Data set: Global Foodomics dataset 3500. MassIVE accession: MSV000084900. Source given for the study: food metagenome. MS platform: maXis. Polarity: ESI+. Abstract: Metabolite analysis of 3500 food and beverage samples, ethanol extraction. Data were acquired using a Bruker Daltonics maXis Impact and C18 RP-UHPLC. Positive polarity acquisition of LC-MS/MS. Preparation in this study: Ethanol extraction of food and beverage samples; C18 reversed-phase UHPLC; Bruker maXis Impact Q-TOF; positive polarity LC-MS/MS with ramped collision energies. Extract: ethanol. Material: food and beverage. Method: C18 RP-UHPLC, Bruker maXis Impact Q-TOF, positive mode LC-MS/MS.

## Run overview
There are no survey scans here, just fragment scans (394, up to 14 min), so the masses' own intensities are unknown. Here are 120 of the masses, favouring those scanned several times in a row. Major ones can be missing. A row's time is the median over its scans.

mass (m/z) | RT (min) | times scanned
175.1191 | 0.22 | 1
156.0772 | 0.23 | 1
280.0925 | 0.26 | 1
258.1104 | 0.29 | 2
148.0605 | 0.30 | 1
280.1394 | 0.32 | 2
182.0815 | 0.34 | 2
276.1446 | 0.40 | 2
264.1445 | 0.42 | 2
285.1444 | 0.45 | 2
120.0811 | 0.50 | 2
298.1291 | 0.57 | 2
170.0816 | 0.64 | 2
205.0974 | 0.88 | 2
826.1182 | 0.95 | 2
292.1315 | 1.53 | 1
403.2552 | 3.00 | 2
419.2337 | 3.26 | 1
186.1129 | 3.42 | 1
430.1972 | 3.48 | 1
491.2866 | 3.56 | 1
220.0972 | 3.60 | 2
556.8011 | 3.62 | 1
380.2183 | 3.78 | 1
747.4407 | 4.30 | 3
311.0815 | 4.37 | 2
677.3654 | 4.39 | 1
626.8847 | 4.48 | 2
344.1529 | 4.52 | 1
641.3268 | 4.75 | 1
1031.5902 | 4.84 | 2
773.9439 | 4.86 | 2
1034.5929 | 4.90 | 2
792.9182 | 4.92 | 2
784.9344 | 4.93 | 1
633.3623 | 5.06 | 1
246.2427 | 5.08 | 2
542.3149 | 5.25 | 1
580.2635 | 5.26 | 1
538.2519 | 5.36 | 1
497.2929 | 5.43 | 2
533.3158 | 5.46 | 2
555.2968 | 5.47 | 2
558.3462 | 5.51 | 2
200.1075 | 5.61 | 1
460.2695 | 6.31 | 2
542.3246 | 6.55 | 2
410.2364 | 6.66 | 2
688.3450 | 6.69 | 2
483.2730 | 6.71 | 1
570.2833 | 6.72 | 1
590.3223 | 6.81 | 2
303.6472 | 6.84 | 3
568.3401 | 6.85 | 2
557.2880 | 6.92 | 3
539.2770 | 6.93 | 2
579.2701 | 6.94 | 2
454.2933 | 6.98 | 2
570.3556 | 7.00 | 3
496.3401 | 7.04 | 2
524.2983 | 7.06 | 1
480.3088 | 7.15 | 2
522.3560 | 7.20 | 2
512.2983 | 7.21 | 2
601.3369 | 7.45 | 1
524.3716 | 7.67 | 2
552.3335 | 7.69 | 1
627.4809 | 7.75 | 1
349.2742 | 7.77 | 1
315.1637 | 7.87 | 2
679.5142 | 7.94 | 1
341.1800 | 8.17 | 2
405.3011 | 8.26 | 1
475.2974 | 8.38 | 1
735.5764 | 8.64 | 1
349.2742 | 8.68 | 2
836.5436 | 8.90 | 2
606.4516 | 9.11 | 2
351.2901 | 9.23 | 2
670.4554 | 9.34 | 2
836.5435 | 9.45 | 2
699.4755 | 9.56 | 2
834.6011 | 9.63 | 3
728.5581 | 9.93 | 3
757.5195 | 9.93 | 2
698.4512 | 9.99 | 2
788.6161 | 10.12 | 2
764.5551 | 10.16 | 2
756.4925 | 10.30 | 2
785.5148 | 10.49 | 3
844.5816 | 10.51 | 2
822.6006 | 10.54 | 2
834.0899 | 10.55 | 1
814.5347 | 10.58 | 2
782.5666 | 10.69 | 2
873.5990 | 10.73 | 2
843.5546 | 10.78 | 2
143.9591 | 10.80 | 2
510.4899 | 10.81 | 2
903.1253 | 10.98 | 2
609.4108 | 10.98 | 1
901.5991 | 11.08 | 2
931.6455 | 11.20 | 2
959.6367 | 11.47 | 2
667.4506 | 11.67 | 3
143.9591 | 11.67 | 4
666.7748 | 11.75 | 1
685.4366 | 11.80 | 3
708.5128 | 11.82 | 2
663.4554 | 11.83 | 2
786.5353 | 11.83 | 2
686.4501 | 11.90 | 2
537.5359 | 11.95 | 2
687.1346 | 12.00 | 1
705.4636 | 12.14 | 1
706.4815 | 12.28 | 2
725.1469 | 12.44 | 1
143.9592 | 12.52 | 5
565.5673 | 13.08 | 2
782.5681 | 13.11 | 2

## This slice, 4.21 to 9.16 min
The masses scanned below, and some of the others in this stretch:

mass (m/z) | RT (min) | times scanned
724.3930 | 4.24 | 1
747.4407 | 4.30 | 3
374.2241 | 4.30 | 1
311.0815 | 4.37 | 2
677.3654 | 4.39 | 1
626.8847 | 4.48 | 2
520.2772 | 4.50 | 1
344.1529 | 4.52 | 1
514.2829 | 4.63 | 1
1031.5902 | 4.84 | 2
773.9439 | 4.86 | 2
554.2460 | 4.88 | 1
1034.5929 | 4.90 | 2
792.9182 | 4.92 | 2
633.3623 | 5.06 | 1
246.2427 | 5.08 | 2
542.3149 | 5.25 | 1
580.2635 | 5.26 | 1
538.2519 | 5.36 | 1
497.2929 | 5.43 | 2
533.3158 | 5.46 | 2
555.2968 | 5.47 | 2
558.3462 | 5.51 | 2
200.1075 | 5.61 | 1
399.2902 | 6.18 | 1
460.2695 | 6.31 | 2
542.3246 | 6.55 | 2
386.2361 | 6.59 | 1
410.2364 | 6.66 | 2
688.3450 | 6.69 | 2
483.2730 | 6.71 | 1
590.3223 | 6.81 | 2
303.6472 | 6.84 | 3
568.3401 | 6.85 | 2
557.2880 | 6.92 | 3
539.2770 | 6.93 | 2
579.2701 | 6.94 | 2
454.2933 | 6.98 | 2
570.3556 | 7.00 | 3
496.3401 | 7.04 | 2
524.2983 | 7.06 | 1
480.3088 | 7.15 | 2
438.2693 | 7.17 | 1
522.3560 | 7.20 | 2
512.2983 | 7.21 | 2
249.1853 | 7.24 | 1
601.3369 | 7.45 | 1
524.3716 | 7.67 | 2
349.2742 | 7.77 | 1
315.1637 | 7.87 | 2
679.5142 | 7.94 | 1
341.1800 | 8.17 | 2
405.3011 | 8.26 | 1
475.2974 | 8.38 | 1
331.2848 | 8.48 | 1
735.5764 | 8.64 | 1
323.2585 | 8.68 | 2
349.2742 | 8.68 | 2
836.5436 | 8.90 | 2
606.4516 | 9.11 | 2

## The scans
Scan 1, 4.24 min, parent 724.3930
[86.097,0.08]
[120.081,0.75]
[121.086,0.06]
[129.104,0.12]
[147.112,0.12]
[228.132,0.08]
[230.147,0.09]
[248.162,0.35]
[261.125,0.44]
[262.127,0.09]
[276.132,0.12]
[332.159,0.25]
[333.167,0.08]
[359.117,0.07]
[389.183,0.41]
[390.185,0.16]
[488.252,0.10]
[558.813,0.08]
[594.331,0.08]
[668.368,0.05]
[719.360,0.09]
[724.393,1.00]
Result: Small ions: 120.081 C8H10N+, 86.097 C5H12N+. Possible markers: 120.081 (phenylalanine immonium).

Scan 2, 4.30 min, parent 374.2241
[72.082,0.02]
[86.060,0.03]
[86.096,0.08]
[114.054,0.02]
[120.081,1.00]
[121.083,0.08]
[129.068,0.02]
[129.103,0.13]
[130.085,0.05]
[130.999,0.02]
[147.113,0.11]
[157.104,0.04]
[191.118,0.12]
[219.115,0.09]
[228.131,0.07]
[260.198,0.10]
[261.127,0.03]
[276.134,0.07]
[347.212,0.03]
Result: Small ions: 147.113 C6H15N2O2+, 129.103 C6H13N2O+, 120.081 C8H10N+, 86.096 C5H12N+. Possible markers: 120.081 (phenylalanine immonium).

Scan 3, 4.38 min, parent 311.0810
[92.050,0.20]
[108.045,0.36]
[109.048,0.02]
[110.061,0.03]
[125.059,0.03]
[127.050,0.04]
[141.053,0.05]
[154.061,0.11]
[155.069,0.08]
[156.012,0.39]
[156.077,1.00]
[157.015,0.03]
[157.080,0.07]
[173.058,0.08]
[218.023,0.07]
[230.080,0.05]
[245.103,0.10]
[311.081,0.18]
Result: Likely Sulfadimethoxine, COc1cc(NS(=O)(=O)c2ccc(N)cc2)nc(OC)n1 (C12H14N4O4S, [M+H]+). Likely class: Benzene and substituted derivatives.
Annotated peaks:
  92.050: C6H6N+
  108.045: C6H6NO+
  154.061: C6H8N3O2+ loss of C6H7NO2S
  156.012: C6H6NO2S+ loss of C6H9N3O2
  156.077: C6H10N3O2+ loss of C6H5NO2S
  218.023: C6H8N3O4S+ loss of C6H7N
  245.103: C12H13N4O2+ loss of H2O2S
  311.081: C12H15N4O4S+ (precursor)
Chance of each structure for C12H14N4O4S [M+H]+:
  Sulfadimethoxine, COc1cc(NS(=O)(=O)c2ccc(N)cc2)nc(OC)n1, p=79%
  sulphamoprine, COc1cc(OC)nc(NS(=O)(=O)c2ccc(N)cc2)n1, p=9%
  Sulfadoxine, COc1ncnc(NS(=O)(=O)c2ccc(N)cc2)c1OC, p=5%
  other, p=7%

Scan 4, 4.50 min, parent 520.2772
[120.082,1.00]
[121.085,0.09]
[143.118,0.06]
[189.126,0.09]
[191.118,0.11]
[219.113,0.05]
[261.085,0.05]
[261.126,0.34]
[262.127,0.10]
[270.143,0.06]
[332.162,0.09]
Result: Best ion formula, uncertain: C24H42NO11+. Another ion of the same compound would help confirm this.

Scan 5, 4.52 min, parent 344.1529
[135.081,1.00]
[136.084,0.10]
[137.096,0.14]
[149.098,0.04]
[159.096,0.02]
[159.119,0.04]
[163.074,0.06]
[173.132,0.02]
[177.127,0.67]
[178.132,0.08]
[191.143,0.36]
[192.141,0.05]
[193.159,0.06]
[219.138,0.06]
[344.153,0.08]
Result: Best ion formula, uncertain: C16H26NO5S+.
Annotated peaks:
  135.081: C9H11O+
  137.096: C9H13O+
  177.127: C12H17O+ loss of C4H9NO4S
  191.143: C13H19O+ loss of C3H7NO4S
  192.141: C9H22NOS+ loss of C7H4O4
  193.159: C13H21O+ loss of C3H5NO4S
  219.138: C14H19O2+ loss of C2H7NO3S
  344.153: C16H26NO5S+ (precursor)

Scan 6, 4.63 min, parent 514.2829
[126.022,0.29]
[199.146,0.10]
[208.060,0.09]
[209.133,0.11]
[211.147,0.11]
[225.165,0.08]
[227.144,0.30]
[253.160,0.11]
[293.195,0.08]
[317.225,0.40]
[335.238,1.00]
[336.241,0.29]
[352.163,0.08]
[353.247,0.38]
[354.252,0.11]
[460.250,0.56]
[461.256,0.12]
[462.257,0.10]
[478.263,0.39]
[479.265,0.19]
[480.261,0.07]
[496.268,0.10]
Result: [M+H]+ of C26H43NO7S; best candidate, uncertain: 7-oxo-taurodeoxycholate, CC(CCC(=O)NCCS(=O)(=O)O)C1CCC2C3C(=O)CC4CC(O)CCC4(C)C3CC(O)C12C. Likely class: Steroids and steroid derivatives.
Annotated peaks:
  126.022: C2H8NO3S+
  208.060: C10H10NO4+
  209.133: C16H17+
  225.165: C17H21+
  227.144: C16H19O+
  293.195: C14H29O6+
  335.238: C24H31O+
  353.247: C24H33O2+
  460.250: C23H40O7S+•
  478.263: C26H40NO5S+ loss of 2 H2O
Chance of each structure for C26H43NO7S [M+H]+:
  7-oxo-taurodeoxycholate, CC(CCC(=O)NCCS(=O)(=O)O)C1CCC2C3C(=O)CC4CC(O)CCC4(C)C3CC(O)C12C, p=69%
  other, p=31%

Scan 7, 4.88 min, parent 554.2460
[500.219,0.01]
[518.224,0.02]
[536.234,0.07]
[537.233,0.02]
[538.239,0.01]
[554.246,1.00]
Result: Mass differences fit H2O to 536.234, 2 H2O to 518.224. Tentative formulas, best first: C23H40NO14+ 0.75. The first would be C23H39NO14 as [M+H]+. Assuming C23H40NO14+: assigned product ions: 536.234 C23H38NO13+, 518.224 C23H36NO12+.

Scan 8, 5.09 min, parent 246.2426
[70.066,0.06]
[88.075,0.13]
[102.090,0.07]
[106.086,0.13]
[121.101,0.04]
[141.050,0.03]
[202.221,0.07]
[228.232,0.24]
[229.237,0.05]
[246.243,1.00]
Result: Ion formula C14H32NO2+; adduct and structure open. This scan alone may not settle the call.

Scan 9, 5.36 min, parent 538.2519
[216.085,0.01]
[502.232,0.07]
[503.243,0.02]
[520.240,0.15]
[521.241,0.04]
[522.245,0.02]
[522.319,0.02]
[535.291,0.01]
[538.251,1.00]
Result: Mass differences fit 2 H2O to 502.232.

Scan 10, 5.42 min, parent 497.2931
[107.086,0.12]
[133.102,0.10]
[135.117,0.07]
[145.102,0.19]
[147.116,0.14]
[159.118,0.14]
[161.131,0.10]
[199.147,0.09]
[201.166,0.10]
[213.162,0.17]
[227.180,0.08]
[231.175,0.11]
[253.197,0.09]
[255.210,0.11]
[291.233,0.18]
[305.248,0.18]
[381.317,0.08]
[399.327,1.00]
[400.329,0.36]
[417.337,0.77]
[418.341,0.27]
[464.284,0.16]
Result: Neutral formula C27H48O8S ([M+H-2H2O]+); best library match CARP toxin, SMILES CC(CCCC(CO)COS(=O)(=O)O)C1CCC2C3C(O)CC4CC(O)CCC4(C)C3CC(O)C12C. Compound class: Lipids and lipid-like molecules > Steroids and steroid derivatives.
Annotated peaks:
  107.086: C8H11+
  133.102: C10H13+
  135.117: C10H15+
  145.102: C11H13+
  199.147: C15H19+
  227.180: C17H23+
  231.175: C16H23O+
  255.210: C19H27+
  291.233: C19H31O2+
  305.248: C20H33O2+ loss of C7H12O4S
  399.327: C27H43O2+ loss of H2O4S
  417.337: C27H45O3+ loss of SO3

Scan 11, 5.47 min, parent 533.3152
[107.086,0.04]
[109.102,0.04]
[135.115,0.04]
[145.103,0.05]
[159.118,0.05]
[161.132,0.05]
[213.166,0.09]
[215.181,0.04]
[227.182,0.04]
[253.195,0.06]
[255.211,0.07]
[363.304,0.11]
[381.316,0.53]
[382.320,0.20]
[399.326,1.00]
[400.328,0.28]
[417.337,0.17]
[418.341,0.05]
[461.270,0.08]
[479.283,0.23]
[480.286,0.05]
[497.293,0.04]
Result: Elutes with scan 10, and together they fit one molecule, C27H48O8S, as [M+H-2H2O]+ there and [M+H]+ here. That would make the ion C27H49O8S+.

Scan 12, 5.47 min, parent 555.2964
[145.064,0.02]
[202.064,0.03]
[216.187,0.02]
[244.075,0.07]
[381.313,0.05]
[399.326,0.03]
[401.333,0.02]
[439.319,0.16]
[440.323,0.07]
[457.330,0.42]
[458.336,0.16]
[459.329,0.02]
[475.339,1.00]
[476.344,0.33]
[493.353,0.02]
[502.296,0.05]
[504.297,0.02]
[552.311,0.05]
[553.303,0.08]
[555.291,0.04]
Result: Ion C27H48NaO8S+, likely [M+Na]+ of C27H48O8S; structure open. Likely class: Steroids and steroid derivatives.
Annotated peaks:
  381.313: C25H42NaO+ loss of C2H6O7S
  457.330: C27H46NaO4+ loss of H2O4S
  475.339: C27H48NaO5+ loss of SO3
  555.291: C27H48NaO8S+ (precursor)

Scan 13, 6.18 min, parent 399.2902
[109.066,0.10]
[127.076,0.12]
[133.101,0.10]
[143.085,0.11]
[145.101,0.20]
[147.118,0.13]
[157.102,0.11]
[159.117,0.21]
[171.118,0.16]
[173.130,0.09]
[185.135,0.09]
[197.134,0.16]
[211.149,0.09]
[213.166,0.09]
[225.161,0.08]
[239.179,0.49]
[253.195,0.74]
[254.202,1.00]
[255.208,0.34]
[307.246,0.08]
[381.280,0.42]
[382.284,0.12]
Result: Ion C26H39O3+, likely [M+H-2H2O]+ of C26H42O5; structure open. Likely class: Steroids and steroid derivatives.
Annotated peaks:
  109.066: C7H9O+
  127.076: C7H11O2+
  133.101: C10H13+
  143.085: C11H11+
  145.101: C11H13+
  147.118: C11H15+
  157.102: C12H13+
  159.117: C12H15+
  211.149: C16H19+ loss of C10H20O3
  253.195: C19H25+ loss of C7H14O3
  254.202: C19H26+•
  381.280: C26H37O2+ loss of H2O

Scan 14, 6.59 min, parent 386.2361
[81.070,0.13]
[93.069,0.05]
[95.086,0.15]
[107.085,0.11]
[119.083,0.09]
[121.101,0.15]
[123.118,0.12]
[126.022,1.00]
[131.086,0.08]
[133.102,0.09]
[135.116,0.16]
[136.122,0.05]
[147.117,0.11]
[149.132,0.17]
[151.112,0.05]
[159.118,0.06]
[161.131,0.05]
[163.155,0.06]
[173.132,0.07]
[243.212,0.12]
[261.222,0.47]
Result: Tentatively the lipid FA 18:3 amide of taurine (C20H35NO4S, [M+H]+).
Annotated peaks:
  81.070: C6H9+
  93.069: C7H9+
  95.086: C7H11+
  107.085: C8H11+
  121.101: C9H13+
  123.118: C9H15+
  126.022: C2H8NO3S+
  131.086: C10H11+
  133.102: C10H13+
  147.117: C11H15+
  151.112: C10H15O+
  159.118: C12H15+
  173.132: C13H17+
  243.212: C18H27+
  261.222: C18H29O+ loss of C2H7NO3S

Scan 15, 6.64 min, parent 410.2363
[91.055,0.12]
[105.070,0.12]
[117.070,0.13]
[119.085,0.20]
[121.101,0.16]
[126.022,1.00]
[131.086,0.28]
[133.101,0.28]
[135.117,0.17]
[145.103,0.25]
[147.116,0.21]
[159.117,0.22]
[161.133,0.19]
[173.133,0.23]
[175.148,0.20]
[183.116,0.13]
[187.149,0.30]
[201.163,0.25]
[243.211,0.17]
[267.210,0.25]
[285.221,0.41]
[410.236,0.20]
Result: [M+H]+ of FA 20:5 amide of taurine, C22H35NO4S; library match, given at the level the spectrum supports. Double-bond position and branching are not determined. (N-acyl amide).
Annotated peaks:
  91.055: C7H7+
  105.070: C8H9+
  117.070: C9H9+
  119.085: C9H11+
  121.101: C9H13+
  126.022: C2H8NO3S+
  131.086: C10H11+
  133.101: C10H13+
  135.117: C10H15+
  147.116: C11H15+
  159.117: C12H15+
  161.133: C12H17+
  173.133: C13H17+
  175.148: C13H19+
  183.116: C14H15+
  187.149: C14H19+
  201.163: C15H21+
  243.211: C18H27+ loss of C4H9NO4S
  267.210: C20H27+
  285.221: C20H29O+ loss of C2H7NO3S
  410.236: C22H36NO4S+ (precursor)

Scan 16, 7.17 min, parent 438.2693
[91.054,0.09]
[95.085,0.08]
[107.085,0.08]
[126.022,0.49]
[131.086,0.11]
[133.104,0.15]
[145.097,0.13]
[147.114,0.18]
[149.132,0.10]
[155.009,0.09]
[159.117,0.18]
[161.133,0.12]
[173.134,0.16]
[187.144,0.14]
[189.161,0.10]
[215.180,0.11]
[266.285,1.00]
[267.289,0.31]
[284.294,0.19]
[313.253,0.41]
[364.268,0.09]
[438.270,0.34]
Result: Tentatively the lipid FA 22:5 amide of taurine (C24H39NO4S, [M+H]+).
Annotated peaks:
  91.054: C7H7+
  126.022: C2H8NO3S+
  131.086: C10H11+
  149.132: C11H17+
  159.117: C12H15+
  161.133: C12H17+
  215.180: C16H23+
  266.285: C18H36N+ loss of C6H4O4S
  313.253: C22H33O+ loss of C2H7NO3S
  364.268: C22H38NOS+ loss of C2H2O3
  438.270: C24H40NO4S+ (precursor)

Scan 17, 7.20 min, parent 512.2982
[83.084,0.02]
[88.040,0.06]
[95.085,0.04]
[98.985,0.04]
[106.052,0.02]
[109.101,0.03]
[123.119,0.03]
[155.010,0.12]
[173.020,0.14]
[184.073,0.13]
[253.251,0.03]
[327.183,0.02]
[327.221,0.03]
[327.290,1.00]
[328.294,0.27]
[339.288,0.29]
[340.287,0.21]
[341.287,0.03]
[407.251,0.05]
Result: Likely the lipid LPS 17:0 (C23H46NO9P, [M+H]+).
Annotated peaks:
  88.040: C3H6NO2+
  98.985: H4O4P+
  155.010: C3H8O5P+
  173.020: C3H10O6P+
  184.073: C5H15NO4P+
  327.290: C20H39O3+ loss of C3H8NO6P
  340.287: C20H38NO3+ loss of C3H9O6P

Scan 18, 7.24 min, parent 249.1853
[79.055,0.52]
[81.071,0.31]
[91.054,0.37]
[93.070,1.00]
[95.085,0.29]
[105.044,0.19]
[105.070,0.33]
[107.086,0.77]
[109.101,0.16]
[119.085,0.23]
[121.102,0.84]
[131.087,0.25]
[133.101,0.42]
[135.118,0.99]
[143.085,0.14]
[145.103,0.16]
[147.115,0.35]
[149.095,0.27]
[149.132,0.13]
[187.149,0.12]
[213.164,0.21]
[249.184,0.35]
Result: Ion formula C16H25O2+; adduct and structure open.
Annotated peaks:
  79.055: C6H7+ loss of C10H18O2
  91.054: C7H7+ loss of C9H18O2
  93.070: C7H9+ loss of C9H16O2
  95.085: C7H11+ loss of C9H14O2
  105.070: C8H9+ loss of C8H16O2
  107.086: C8H11+ loss of C8H14O2
  109.101: C8H13+ loss of C8H12O2
  119.085: C9H11+ loss of C7H14O2
  121.102: C9H13+ loss of C7H12O2
  133.101: C10H13+ loss of C6H12O2
  135.118: C10H15+ loss of C6H10O2
  149.132: C11H17+ loss of C5H8O2
  187.149: C14H19+ loss of C2H6O2
  213.164: C16H21+ loss of 2 H2O
  249.184: C16H25O2+ (precursor)

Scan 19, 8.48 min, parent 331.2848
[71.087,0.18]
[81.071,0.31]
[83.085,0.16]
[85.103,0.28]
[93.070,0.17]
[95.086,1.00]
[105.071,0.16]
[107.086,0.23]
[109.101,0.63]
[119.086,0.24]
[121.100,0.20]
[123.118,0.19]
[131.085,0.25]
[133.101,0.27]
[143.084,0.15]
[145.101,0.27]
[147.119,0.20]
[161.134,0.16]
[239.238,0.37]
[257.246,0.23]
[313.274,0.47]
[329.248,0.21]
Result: Ion formula C19H39O4+; adduct and structure open.
Annotated peaks:
  83.085: C6H11+
  93.070: C7H9+
  95.086: C7H11+
  105.071: C8H9+
  107.086: C8H11+
  109.101: C8H13+
  119.086: C9H11+
  131.085: C10H11+
  133.101: C10H13+
  145.101: C11H13+
  239.238: C16H31O+ loss of C3H8O3
  313.274: C19H37O3+ loss of H2O

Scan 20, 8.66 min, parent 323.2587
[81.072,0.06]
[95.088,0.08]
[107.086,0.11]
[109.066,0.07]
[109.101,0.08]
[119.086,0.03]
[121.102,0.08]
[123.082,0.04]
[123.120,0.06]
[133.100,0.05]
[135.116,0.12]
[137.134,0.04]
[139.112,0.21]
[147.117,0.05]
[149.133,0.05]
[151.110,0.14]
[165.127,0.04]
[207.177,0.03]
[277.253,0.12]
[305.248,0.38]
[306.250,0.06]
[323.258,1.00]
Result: Ion C20H35O3+, likely [M+H]+ of C20H34O3; structure open.
Annotated peaks:
  107.086: C8H11+
  109.066: C7H9O+
  109.101: C8H13+
  119.086: C9H11+
  121.102: C9H13+
  135.116: C10H15+ loss of C10H20O3
  137.134: C10H17+ loss of C10H18O3
  139.112: C9H15O+ loss of C11H20O2
  147.117: C11H15+ loss of C9H20O3
  149.133: C11H17+ loss of C9H18O3
  165.127: C11H17O+ loss of C9H18O2
  277.253: C19H33O+ loss of CH2O2
  305.248: C20H33O2+ loss of H2O
  323.258: C20H35O3+ (precursor)
Chance of each structure for C20H34O3 [M+H]+:
  CCCc1oc(CCCCCCCCCCC(=O)O)c(C)c1C, p=47%
  CC1=C(CCC(C)CCCC(C)CC(=O)O)C(C)(C)CCC1=O, p=4%
  other, p=49%

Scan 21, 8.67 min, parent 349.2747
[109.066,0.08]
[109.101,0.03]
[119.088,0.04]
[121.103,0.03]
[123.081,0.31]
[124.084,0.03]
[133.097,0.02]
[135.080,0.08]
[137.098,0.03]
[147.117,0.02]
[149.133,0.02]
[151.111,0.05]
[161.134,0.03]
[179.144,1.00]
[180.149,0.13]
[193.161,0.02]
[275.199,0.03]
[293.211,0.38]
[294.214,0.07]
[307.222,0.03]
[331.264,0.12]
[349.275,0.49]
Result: Ion formula C22H37O3+; adduct and structure open.
Annotated peaks:
  109.066: C7H9O+
  123.081: C8H11O+
  135.080: C9H11O+
  179.144: C12H19O+ loss of C10H18O2
  293.211: C18H29O3+ loss of C4H8
  331.264: C22H35O2+ loss of H2O
  349.275: C22H37O3+ (precursor)

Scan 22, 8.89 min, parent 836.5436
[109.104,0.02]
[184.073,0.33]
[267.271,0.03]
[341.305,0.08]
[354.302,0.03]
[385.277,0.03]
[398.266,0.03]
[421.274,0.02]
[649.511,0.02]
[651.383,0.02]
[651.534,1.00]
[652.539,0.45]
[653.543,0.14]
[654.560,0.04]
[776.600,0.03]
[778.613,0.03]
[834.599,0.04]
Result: [M+H]+ of PS 40:6, C46H78NO10P (rule-based lipid annotation).
Annotated peaks:
  341.305: C21H41O3+

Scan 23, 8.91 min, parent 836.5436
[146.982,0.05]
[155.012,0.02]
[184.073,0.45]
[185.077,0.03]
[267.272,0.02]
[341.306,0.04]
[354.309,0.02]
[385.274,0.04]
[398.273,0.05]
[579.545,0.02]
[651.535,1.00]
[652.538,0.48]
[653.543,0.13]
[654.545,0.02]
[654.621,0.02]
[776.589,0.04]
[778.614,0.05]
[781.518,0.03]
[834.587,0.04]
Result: Ion C46H79NO10P+, likely [M+H]+ of C46H78NO10P; structure open. Likely class: Glycerophospholipids.
Annotated peaks:
  184.073: C5H15NO4P+
  341.306: C21H41O3+
  385.274: C25H37O3+

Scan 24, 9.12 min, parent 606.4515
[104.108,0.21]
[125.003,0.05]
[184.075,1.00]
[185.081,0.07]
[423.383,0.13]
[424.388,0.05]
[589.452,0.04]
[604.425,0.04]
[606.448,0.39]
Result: LPC 24:1, C32H64NO7P, [M+H]+; lysophosphatidylcholine by its class-specific fragments.
Annotated peaks:
  423.383: C27H51O3+ loss of C5H14NO4P
  606.448: C32H65NO7P+ (precursor)

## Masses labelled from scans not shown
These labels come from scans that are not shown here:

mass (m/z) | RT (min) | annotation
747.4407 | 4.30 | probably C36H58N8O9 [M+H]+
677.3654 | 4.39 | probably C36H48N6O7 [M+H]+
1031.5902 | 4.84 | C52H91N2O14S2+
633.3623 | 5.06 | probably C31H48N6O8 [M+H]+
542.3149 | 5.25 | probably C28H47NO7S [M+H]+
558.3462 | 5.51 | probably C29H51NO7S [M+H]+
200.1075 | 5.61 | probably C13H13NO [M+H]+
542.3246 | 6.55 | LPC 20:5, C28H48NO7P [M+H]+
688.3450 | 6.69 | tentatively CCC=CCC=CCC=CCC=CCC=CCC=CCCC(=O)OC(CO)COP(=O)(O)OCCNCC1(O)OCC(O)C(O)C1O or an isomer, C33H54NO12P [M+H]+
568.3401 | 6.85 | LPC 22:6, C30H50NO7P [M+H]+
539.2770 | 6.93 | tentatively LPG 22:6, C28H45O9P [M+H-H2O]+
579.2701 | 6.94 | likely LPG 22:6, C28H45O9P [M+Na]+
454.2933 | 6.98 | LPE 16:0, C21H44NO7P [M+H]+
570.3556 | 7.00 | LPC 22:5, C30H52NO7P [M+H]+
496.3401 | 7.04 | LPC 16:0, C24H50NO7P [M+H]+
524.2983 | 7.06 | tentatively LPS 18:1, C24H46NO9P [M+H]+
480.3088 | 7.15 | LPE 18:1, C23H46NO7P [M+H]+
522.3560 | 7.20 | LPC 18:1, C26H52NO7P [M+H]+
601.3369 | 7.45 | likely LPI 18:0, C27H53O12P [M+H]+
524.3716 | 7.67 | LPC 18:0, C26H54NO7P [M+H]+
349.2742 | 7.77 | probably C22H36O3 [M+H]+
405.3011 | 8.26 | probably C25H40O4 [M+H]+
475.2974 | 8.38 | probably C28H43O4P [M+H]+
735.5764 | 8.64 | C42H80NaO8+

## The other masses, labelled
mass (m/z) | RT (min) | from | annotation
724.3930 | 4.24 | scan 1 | not assigned
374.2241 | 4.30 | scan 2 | not assigned
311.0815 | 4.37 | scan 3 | likely Sulfadimethoxine, C12H14N4O4S [M+H]+, often an added standard
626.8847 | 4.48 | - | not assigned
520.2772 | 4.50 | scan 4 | tentatively C24H42NO11+
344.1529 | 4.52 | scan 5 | tentatively C16H26NO5S+
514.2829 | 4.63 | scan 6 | tentatively 7-oxo-taurodeoxycholate, C26H43NO7S [M+H]+
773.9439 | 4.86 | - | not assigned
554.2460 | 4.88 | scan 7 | not assigned
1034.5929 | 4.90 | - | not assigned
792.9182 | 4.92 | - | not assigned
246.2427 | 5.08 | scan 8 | probably C14H32NO2+
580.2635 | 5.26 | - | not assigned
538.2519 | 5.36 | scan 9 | not assigned
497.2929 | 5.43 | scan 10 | putatively CARP toxin, C27H48O8S [M+H-2H2O]+
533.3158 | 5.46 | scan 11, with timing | probably [M+H]+ of the molecule that gives 497.2929 (putatively CARP toxin)
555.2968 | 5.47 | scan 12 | probably C27H48O8S [M+Na]+
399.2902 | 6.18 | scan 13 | probably C26H42O5 [M+H-2H2O]+
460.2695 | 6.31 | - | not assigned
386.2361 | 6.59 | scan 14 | tentatively FA 18:3 amide of taurine, C20H35NO4S [M+H]+
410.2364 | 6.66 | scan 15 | putatively FA 20:5 amide of taurine, C22H35NO4S [M+H]+
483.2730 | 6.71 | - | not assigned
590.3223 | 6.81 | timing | probably [M+Na]+ of the molecule that gives 568.3401 (LPC 22:6)
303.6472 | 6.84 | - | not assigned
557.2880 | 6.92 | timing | probably [M+H]+ of the molecule that gives 579.2701 (likely LPG 22:6)
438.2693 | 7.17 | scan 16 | tentatively FA 22:5 amide of taurine, C24H39NO4S [M+H]+
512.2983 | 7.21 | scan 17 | likely LPS 17:0, C23H46NO9P [M+H]+
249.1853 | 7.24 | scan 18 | C16H25O2+
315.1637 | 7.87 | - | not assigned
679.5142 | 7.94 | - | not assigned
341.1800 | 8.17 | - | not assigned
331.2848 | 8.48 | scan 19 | C19H39O4+
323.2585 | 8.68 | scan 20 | probably C20H34O3 [M+H]+
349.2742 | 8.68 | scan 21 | C22H37O3+
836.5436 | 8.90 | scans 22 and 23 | PS 40:6, C46H78NO10P [M+H]+
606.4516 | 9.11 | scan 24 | LPC 24:1, C32H64NO7P [M+H]+

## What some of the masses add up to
- At 5.43 min, 2 masses probably come from one molecule, putatively CARP toxin (C27H48O8S): 497.2929 [M+H-2H2O]+ and 533.3158 [M+H]+.
- At 6.85 min, 2 masses probably come from one molecule, LPC 22:6 (C30H50NO7P): 568.3401 [M+H]+ and 590.3223 [M+Na]+.
- At 6.94 min, 2 masses probably come from one molecule, likely LPG 22:6 (C28H45O9P): 579.2701 [M+Na]+ and 557.2880 [M+H]+.